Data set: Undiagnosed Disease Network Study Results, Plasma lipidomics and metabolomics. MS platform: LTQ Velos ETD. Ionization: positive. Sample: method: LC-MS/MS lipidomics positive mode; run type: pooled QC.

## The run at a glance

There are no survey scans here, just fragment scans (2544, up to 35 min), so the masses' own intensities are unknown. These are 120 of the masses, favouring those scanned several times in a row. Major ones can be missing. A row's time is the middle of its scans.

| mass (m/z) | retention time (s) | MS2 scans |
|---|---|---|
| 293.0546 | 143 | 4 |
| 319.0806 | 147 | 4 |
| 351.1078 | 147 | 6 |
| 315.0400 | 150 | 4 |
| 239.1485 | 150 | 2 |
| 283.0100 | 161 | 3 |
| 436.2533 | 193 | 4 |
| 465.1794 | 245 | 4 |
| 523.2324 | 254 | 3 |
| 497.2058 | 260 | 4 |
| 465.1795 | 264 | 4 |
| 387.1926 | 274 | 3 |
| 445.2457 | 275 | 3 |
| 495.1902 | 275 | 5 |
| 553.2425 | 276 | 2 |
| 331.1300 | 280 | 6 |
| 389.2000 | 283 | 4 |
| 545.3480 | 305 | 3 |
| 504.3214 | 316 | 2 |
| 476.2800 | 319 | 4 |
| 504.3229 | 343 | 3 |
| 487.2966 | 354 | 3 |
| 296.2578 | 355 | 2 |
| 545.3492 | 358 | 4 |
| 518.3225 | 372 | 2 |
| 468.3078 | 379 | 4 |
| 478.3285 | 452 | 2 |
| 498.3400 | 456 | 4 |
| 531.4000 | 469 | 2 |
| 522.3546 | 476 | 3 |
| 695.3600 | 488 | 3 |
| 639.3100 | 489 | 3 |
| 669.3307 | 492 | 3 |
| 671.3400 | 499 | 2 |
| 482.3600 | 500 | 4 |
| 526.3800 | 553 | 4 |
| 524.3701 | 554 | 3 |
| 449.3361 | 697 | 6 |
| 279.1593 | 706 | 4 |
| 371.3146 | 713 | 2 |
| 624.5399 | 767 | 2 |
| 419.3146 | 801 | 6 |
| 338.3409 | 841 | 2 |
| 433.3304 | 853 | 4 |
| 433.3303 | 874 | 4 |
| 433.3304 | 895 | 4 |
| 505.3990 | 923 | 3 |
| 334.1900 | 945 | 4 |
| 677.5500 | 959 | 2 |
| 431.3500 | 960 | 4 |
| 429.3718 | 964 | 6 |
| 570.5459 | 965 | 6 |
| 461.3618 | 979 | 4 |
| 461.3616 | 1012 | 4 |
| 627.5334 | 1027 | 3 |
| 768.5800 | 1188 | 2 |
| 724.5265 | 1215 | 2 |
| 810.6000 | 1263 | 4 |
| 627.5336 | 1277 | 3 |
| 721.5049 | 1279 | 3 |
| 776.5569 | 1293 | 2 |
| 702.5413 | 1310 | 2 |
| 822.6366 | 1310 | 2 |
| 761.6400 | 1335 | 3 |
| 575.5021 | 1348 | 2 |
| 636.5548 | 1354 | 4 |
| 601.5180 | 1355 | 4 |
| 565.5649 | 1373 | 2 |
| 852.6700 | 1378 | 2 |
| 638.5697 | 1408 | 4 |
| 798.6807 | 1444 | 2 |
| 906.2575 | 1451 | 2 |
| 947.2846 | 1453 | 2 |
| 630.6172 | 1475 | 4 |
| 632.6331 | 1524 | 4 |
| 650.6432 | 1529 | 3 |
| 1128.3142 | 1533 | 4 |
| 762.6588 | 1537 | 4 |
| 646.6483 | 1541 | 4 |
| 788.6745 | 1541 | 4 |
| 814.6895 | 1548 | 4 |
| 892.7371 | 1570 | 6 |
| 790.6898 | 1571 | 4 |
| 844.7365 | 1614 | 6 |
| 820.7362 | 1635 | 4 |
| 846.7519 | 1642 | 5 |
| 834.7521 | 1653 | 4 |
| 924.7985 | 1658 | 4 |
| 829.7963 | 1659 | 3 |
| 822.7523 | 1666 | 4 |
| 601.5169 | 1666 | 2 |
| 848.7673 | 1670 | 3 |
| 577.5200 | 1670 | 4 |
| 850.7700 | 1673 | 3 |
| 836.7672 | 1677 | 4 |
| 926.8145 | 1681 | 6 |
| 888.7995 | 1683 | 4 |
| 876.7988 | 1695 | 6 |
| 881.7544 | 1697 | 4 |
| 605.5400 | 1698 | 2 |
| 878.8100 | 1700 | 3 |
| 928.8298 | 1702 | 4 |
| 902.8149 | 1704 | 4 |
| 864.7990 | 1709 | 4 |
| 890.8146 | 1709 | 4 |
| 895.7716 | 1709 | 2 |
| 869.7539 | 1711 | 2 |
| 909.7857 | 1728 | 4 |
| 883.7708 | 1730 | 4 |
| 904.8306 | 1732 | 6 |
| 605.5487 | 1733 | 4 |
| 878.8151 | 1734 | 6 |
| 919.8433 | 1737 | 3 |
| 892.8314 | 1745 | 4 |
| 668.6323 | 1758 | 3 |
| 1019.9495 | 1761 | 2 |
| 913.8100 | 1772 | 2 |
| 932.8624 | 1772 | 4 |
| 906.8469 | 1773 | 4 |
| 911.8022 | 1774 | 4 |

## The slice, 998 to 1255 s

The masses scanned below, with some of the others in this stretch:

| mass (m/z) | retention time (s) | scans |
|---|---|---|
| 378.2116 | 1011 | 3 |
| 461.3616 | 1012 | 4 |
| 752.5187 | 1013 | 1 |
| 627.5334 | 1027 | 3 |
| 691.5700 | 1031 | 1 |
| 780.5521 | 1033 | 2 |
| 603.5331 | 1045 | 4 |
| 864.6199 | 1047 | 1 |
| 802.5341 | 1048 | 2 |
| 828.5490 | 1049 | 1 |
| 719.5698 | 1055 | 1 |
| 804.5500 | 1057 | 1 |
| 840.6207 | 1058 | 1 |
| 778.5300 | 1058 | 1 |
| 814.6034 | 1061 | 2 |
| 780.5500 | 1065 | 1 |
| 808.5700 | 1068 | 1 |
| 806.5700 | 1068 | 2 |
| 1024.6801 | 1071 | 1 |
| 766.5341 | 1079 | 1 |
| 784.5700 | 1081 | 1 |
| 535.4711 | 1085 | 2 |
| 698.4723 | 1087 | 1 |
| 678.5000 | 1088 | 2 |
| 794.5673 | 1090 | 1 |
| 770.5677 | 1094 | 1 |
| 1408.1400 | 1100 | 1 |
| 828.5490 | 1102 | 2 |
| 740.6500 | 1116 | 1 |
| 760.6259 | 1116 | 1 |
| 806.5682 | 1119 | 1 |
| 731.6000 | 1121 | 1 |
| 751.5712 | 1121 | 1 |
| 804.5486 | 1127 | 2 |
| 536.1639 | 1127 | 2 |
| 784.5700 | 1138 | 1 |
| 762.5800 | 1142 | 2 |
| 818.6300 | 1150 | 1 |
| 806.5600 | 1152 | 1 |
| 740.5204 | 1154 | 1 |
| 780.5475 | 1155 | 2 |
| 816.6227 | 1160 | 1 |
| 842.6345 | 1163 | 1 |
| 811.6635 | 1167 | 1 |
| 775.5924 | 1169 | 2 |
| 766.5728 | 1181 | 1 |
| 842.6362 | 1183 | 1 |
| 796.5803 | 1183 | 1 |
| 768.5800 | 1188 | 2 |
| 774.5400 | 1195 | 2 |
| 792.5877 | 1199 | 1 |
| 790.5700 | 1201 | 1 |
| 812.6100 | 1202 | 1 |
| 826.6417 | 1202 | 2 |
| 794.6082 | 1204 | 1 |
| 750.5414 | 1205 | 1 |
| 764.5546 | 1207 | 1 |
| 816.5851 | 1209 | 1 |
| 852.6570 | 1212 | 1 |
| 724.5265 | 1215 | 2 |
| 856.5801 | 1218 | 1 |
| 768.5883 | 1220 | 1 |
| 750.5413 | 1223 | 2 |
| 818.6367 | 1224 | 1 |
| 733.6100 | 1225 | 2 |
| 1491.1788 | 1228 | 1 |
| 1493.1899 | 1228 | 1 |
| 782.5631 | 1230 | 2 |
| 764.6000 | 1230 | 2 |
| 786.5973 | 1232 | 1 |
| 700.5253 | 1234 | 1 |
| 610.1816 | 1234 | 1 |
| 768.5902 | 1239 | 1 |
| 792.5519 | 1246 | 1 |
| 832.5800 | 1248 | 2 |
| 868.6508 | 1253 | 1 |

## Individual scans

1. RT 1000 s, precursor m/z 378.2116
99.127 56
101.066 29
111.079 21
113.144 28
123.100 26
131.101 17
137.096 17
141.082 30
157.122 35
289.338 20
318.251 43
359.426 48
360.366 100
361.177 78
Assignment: Low-mass fragments fit 137.096 C9H13O+. No formula scored well. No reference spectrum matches.

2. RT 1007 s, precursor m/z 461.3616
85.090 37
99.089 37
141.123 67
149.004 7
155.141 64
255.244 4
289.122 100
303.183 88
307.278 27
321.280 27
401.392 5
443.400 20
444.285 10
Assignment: Ion formula probably C29H49O4+. A better scan would help confirm this. Much of the strong signal is not assigned to this ion.

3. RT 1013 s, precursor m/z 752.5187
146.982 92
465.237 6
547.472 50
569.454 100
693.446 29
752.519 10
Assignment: C40H76NNaO8P+; most likely C40H76NO8P as [M+Na]+. No structure assigned. Estimated probability 0.99. Likely class: Glycerophospholipids.
Assigned peaks:
  146.982: C2H5NaO4P+
  465.237: C23H39NaO6P+
  547.472: C35H63O4+
  693.446: C37H67NaO8P+ loss of C3H9N
  752.519: C40H76NNaO8P+ precursor

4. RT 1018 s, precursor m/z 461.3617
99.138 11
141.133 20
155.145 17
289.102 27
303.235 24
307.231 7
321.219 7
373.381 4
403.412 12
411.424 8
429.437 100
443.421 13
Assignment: Ion formula probably C29H49O4+. A better scan would help confirm this. Much of the strong signal is not assigned to this ion.

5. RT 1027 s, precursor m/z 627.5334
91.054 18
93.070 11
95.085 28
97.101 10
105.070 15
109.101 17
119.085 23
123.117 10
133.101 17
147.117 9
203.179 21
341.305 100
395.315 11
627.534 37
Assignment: Ion formula probably C41H71O4+.
Assigned peaks:
  91.054: C7H7+
  93.070: C7H9+
  95.085: C7H11+
  97.101: C7H13+
  105.070: C8H9+
  109.101: C8H13+
  119.085: C9H11+
  123.117: C9H15+
  133.101: C10H13+
  147.117: C11H15+
  203.179: C15H23+
  341.305: C21H41O3+
  395.315: C24H43O4+
  627.534: C41H71O4+ precursor

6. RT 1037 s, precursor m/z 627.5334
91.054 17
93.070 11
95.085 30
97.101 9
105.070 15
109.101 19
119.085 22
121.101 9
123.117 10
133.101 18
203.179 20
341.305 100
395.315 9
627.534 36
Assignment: Ion formula probably C41H71O4+.
Assigned peaks:
  91.054: C7H7+
  93.070: C7H9+
  95.085: C7H11+
  97.101: C7H13+
  105.070: C8H9+
  109.101: C8H13+
  119.085: C9H11+
  121.101: C9H13+
  123.117: C9H15+
  133.101: C10H13+
  203.179: C15H23+
  341.305: C21H41O3+
  395.315: C24H43O4+
  627.534: C41H71O4+ precursor

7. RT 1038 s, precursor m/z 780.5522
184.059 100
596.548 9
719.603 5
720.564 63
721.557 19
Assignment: The ion is C44H79NO8P+. A better scan would help confirm this.

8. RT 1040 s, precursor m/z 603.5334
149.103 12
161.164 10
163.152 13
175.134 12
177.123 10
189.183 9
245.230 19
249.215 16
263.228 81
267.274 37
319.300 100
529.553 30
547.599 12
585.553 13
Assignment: Ion formula probably C39H71O4+.

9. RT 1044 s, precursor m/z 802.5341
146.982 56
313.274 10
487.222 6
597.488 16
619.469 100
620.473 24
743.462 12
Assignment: C44H78NNaO8P+; most likely C44H78NO8P as [M+Na]+. No structure assigned. Estimated probability 0.98. Likely class: Glycerophospholipids.
Assigned peaks:
  146.982: C2H5NaO4P+
  313.274: C19H37O3+
  487.222: C25H37NaO6P+
  597.488: C39H65O4+
  743.462: C41H69NaO8P+ loss of C3H9N

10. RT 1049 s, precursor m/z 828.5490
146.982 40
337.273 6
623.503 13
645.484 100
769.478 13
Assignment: C46H80NNaO8P+; most likely C46H80NO8P as [M+Na]+. No structure assigned. Estimated probability 0.99. Likely class: Glycerophospholipids.
Assigned peaks:
  146.982: C2H5NaO4P+
  337.273: C21H37O3+
  769.478: C43H71NaO8P+ loss of C3H9N

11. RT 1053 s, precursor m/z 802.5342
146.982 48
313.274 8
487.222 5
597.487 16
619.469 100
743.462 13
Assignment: C44H78NNaO8P+; most likely C44H78NO8P as [M+Na]+. No structure assigned. Estimated probability 0.99. Likely class: Glycerophospholipids.
Assigned peaks:
  146.982: C2H5NaO4P+
  313.274: C19H37O3+
  487.222: C25H37NaO6P+
  743.462: C41H69NaO8P+ loss of C3H9N

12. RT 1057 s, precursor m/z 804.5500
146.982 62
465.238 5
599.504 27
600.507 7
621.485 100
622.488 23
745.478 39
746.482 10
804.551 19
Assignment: C44H80NNaO8P+; most likely C44H80NO8P as [M+Na]+. No structure assigned. Estimated probability 0.93. Likely class: Glycerophospholipids.
Assigned peaks:
  146.982: C2H5NaO4P+
  599.504: C39H67O4+
  745.478: C41H71NaO8P+ loss of C3H9N
  804.551: C44H80NNaO8P+ precursor

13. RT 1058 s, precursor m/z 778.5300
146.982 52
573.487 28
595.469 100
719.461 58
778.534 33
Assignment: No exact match. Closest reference: PC 34:1 ([M+Na]+ 782.5670), shifted by -4.0313 (-H4). 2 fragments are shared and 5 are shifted. So [M+Na]+ of C42H78NO8P. Reads as four fewer hydrogens (two more double bonds or rings).
Assigned peaks:
  146.982: C2H5NaO4P+
  778.534: C42H78NNaO8P+ precursor

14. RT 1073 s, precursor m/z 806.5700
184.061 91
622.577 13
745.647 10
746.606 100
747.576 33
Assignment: Ion formula probably C46H81NO8P+.

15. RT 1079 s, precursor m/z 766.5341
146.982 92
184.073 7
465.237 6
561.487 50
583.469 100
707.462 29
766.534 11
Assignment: C41H78NNaO8P+; most likely C41H78NO8P as [M+Na]+. No structure assigned. Estimated probability 0.99. Likely class: Glycerophospholipids.
Assigned peaks:
  146.982: C2H5NaO4P+
  465.237: C23H39NaO6P+
  561.487: C36H65O4+
  707.462: C38H69NaO8P+ loss of C3H9N
  766.534: C41H78NNaO8P+ precursor

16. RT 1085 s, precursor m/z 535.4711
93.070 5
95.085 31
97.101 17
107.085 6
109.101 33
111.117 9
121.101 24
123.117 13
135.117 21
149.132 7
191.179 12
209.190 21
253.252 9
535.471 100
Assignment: The ion is C34H63O4+. Estimated probability 0.95. Likely class: Glycerolipids.
Assigned peaks:
  93.070: C7H9+
  95.085: C7H11+
  97.101: C7H13+
  107.085: C8H11+
  109.101: C8H13+
  111.117: C8H15+
  121.101: C9H13+
  123.117: C9H15+
  135.117: C10H15+
  149.132: C11H17+
  191.179: C14H23+
  209.190: C14H25O+
  253.252: C17H33O+
  535.471: C34H63O4+ precursor

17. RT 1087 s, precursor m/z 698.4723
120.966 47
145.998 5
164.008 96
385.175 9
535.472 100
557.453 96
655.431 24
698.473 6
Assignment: C36H70NNaO8P+; most likely C36H70NO8P as [M+Na]+. No structure assigned. Estimated probability 0.99. Likely class: Glycerophospholipids.
Assigned peaks:
  145.998: C2H6NNaO3P+
  164.008: C2H8NNaO4P+
  385.175: C17H31NaO6P+
  535.472: C34H63O4+
  557.453: C34H62NaO4+
  655.431: C34H65NaO8P+ loss of C2H5N
  698.473: C36H70NNaO8P+ precursor

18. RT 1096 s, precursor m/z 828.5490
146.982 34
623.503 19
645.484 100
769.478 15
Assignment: C46H80NNaO8P+; most likely C46H80NO8P as [M+Na]+. No structure assigned. Estimated probability 0.98. Likely class: Glycerophospholipids.
Assigned peaks:
  146.982: C2H5NaO4P+
  769.478: C43H71NaO8P+ loss of C3H9N

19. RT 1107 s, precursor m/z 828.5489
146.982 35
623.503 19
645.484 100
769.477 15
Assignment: C46H80NNaO8P+; most likely C46H80NO8P as [M+Na]+. No structure assigned. Estimated probability 0.98. Likely class: Glycerophospholipids.
Assigned peaks:
  146.982: C2H5NaO4P+
  769.477: C43H71NaO8P+ loss of C3H9N

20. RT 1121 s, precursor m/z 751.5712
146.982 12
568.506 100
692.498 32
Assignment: Lipid SM 36:2;O2 (C41H81N2O6P, [M+Na]+); chains and positions are not fixed. Estimated probability 1.00.
Assigned peaks:
  146.982: C2H5NaO4P+
  692.498: C38H72NNaO6P+ loss of C3H9N

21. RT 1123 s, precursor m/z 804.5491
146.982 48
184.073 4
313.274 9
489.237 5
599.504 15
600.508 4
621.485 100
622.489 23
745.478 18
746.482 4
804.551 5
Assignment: C44H80NNaO8P+; most likely C44H80NO8P as [M+Na]+. No structure assigned. Estimated probability 0.95. Likely class: Glycerophospholipids.
Assigned peaks:
  146.982: C2H5NaO4P+
  313.274: C19H37O3+
  489.237: C25H39NaO6P+
  599.504: C39H67O4+
  745.478: C41H71NaO8P+ loss of C3H9N
  804.551: C44H80NNaO8P+ precursor

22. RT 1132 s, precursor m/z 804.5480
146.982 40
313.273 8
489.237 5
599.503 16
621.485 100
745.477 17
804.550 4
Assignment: C44H80NNaO8P+; most likely C44H80NO8P as [M+Na]+. No structure assigned. Estimated probability 0.95. Likely class: Glycerophospholipids.
Assigned peaks:
  146.982: C2H5NaO4P+
  313.273: C19H37O3+
  489.237: C25H39NaO6P+
  599.503: C39H67O4+
  745.477: C41H71NaO8P+ loss of C3H9N
  804.550: C44H80NNaO8P+ precursor

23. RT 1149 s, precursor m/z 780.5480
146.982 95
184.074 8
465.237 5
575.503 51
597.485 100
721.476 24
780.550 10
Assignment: C42H80NNaO8P+; most likely C42H80NO8P as [M+Na]+. No structure assigned. Estimated probability 0.83. Likely class: Glycerophospholipids.
Assigned peaks:
  146.982: C2H5NaO4P+
  465.237: C23H39NaO6P+
  721.476: C39H71NaO8P+ loss of C3H9N
  780.550: C42H80NNaO8P+ precursor

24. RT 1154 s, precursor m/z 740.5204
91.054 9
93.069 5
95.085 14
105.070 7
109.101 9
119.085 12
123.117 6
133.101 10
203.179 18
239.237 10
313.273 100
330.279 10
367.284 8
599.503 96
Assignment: [M+H]+ of PE 36:4, C41H74NO8P (rule-based lipid annotation).
Assigned peaks:
  91.054: C7H7+
  93.069: C7H9+
  95.085: C7H11+
  105.070: C8H9+
  109.101: C8H13+
  119.085: C9H11+
  123.117: C9H15+
  133.101: C10H13+
  203.179: C15H23+
  239.237: C16H31O+
  313.273: C19H37O3+
  330.279: C22H36NO+
  367.284: C22H39O4+
  599.503: C39H67O4+

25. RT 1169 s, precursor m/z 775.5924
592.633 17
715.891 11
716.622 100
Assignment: Ion formula probably C42H84N2O8P+. A better scan would help confirm this.

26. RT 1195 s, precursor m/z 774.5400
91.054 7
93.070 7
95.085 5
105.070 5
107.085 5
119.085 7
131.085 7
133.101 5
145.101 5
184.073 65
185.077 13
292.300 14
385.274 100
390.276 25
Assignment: The ion is C45H77NO7P+. Estimated probability 1.00. Likely class: Glycerophospholipids.
Assigned peaks:
  91.054: C7H7+
  93.070: C7H9+
  95.085: C7H11+
  105.070: C8H9+
  107.085: C8H11+
  119.085: C9H11+
  131.085: C10H11+
  133.101: C10H13+
  145.101: C11H13+
  184.073: C5H15NO4P+
  292.300: C20H38N+
  385.274: C25H37O3+
  390.276: C20H41NO4P+

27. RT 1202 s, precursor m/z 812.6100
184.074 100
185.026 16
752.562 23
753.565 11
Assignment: Lipid: PC 38:3 (C46H86NO8P, [M+H]+).
Assigned peaks:
  184.074: C5H15NO4P+

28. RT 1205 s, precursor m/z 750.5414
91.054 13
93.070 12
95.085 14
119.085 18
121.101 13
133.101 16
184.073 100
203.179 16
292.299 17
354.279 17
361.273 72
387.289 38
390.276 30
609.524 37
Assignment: The ion is C43H77NO7P+. Estimated probability 0.99. Likely class: Glycerophospholipids.
Assigned peaks:
  91.054: C7H7+
  93.070: C7H9+
  95.085: C7H11+
  119.085: C9H11+
  121.101: C9H13+
  133.101: C10H13+
  184.073: C5H15NO4P+
  203.179: C15H23+
  292.299: C20H38N+
  354.279: C24H36NO+
  361.273: C23H37O3+
  387.289: C25H39O3+
  390.276: C20H41NO4P+
  609.524: C41H69O3+

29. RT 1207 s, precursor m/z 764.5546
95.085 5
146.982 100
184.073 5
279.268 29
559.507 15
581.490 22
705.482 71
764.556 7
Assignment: C42H80NNaO7P+; most likely C42H80NO7P as [M+Na]+. No structure assigned. Estimated probability 0.98. Likely class: Glycerophospholipids.
Assigned peaks:
  95.085: C7H11+
  146.982: C2H5NaO4P+
  279.268: C19H35O+
  705.482: C39H71NaO7P+ loss of C3H9N
  764.556: C42H80NNaO7P+ precursor

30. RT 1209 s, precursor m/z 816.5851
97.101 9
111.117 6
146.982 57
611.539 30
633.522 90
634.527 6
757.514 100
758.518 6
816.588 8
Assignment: C46H84NNaO7P+; most likely C46H84NO7P as [M+Na]+. No structure assigned. Estimated probability 0.95. Likely class: Glycerophospholipids.
Assigned peaks:
  97.101: C7H13+
  111.117: C8H15+
  146.982: C2H5NaO4P+
  757.514: C43H75NaO7P+ loss of C3H9N
  816.588: C46H84NNaO7P+ precursor

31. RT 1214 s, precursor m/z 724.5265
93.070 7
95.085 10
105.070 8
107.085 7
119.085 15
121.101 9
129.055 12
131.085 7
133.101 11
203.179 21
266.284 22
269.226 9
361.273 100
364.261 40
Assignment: The ion is C41H75NO7P+. Estimated probability 1.00. Likely class: Glycerophospholipids.
Assigned peaks:
  93.070: C7H9+
  95.085: C7H11+
  105.070: C8H9+
  107.085: C8H11+
  119.085: C9H11+
  121.101: C9H13+
  129.055: C6H9O3+
  131.085: C10H11+
  133.101: C10H13+
  203.179: C15H23+
  266.284: C18H36N+
  269.226: C20H29+
  361.273: C23H37O3+
  364.261: C18H39NO4P+

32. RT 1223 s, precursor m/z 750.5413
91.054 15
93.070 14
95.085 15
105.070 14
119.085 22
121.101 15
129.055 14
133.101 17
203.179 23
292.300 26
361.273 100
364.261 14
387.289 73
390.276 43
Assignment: The ion is C43H77NO7P+. Estimated probability 1.00. Likely class: Glycerophospholipids.
Assigned peaks:
  91.054: C7H7+
  93.070: C7H9+
  95.085: C7H11+
  105.070: C8H9+
  119.085: C9H11+
  121.101: C9H13+
  129.055: C6H9O3+
  133.101: C10H13+
  203.179: C15H23+
  292.300: C20H38N+
  361.273: C23H37O3+
  364.261: C18H39NO4P+
  387.289: C25H39O3+
  390.276: C20H41NO4P+

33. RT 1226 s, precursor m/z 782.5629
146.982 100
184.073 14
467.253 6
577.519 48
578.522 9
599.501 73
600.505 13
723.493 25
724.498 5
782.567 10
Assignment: Lipid PC 34:1 (C42H82NO8P, [M+Na]+); chains and positions are not fixed. Estimated probability 0.97.
Assigned peaks:
  146.982: C2H5NaO4P+
  467.253: C23H41NaO6P+
  577.519: C37H69O4+
  723.493: C39H73NaO8P+ loss of C3H9N
  782.567: C42H82NNaO8P+ precursor

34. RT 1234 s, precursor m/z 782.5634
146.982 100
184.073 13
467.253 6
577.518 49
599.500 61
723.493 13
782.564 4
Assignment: Lipid PC 34:1 (C42H82NO8P, [M+Na]+); chains and positions are not fixed. Estimated probability 0.97.
Assigned peaks:
  146.982: C2H5NaO4P+
  467.253: C23H41NaO6P+
  723.493: C39H73NaO8P+ loss of C3H9N
  782.564: C42H82NNaO8P+ precursor

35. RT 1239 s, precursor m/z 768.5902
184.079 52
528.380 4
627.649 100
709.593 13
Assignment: Ion formula probably C44H83NO7P+. Much of the strong signal is not assigned to this ion.

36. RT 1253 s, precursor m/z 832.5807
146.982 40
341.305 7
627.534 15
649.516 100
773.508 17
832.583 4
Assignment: Tentatively the lipid PC 38:4 (C46H84NO8P, [M+Na]+). Estimated probability 0.50.
Assigned peaks:
  146.982: C2H5NaO4P+
  341.305: C21H41O3+
  773.508: C43H75NaO8P+ loss of C3H9N
  832.583: C46H84NNaO8P+ precursor

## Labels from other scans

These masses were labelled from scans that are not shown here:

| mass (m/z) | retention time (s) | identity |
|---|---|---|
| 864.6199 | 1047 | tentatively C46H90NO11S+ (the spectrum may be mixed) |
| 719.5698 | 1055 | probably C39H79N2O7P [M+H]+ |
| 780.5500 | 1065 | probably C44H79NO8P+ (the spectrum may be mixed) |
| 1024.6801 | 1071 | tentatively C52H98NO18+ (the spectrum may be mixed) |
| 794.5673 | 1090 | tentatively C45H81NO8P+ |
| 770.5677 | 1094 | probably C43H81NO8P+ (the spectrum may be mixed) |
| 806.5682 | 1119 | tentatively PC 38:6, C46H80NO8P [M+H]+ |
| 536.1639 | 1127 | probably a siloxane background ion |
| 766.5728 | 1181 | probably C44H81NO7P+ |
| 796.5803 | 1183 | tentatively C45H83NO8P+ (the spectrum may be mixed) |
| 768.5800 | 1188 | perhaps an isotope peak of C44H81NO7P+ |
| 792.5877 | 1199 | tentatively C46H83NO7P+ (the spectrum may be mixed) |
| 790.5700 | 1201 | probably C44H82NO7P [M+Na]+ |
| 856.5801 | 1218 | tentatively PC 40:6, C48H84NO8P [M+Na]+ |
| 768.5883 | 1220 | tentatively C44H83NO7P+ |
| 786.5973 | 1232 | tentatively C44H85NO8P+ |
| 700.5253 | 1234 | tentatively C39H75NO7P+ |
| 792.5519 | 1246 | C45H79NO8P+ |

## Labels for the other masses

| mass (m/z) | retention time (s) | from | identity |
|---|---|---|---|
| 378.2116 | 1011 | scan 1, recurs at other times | unknown (perhaps background, or a peak's tail) |
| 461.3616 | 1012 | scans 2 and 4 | tentatively C29H49O4+ (the spectrum may be mixed) |
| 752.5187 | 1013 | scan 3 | probably C40H76NO8P [M+Na]+ |
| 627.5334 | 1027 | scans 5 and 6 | tentatively C41H71O4+ |
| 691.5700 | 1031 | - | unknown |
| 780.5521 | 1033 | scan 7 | probably C44H79NO8P+ |
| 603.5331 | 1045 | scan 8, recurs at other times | tentatively C39H71O4+ (perhaps background, or a peak's tail) |
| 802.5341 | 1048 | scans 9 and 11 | probably C44H78NO8P [M+Na]+ |
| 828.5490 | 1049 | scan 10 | probably C46H80NO8P [M+Na]+ |
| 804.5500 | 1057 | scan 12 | probably C44H80NO8P [M+Na]+ |
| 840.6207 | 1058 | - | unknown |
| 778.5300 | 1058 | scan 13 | probably C42H78NO8P [M+Na]+ |
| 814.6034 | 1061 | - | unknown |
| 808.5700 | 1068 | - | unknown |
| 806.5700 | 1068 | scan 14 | tentatively C46H81NO8P+ |
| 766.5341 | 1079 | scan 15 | probably C41H78NO8P [M+Na]+ |
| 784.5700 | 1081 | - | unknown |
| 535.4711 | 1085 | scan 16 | C34H63O4+ |
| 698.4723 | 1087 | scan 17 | probably C36H70NO8P [M+Na]+ |
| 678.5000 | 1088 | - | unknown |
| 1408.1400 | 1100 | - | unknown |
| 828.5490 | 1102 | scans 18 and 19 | probably C46H80NO8P [M+Na]+ |
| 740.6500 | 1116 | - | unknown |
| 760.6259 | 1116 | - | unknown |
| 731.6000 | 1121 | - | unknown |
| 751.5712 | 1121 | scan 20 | SM 36:2;O2, C41H81N2O6P [M+Na]+ |
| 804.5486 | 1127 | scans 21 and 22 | probably C44H80NO8P [M+Na]+ |
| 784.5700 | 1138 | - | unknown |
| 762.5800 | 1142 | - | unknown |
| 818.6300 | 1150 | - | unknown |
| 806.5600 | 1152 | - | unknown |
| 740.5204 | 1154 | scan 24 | PE 36:4, C41H74NO8P [M+H]+ |
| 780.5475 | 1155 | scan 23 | probably C42H80NO8P [M+Na]+ |
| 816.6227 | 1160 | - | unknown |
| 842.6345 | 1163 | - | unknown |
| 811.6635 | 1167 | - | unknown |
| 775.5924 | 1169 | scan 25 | tentatively C42H84N2O8P+ |
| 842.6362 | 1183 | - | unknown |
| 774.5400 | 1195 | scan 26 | C45H77NO7P+ |
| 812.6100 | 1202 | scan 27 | PC 38:3, C46H86NO8P [M+H]+ |
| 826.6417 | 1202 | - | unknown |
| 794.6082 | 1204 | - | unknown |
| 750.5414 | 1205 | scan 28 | C43H77NO7P+ |
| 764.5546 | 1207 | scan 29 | probably C42H80NO7P [M+Na]+ |
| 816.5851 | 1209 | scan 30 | probably C46H84NO7P [M+Na]+ |
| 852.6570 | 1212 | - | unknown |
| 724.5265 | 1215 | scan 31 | C41H75NO7P+ |
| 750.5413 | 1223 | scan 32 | C43H77NO7P+ |
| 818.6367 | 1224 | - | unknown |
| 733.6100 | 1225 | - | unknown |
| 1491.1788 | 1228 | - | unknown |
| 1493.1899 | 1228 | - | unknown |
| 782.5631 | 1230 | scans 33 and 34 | PC 34:1, C42H82NO8P [M+Na]+ |
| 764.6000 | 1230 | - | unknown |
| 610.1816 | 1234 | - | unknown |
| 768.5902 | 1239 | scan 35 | tentatively C44H83NO7P+ (the spectrum may be mixed) |
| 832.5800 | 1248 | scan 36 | tentatively PC 38:4, C46H84NO8P [M+Na]+ |
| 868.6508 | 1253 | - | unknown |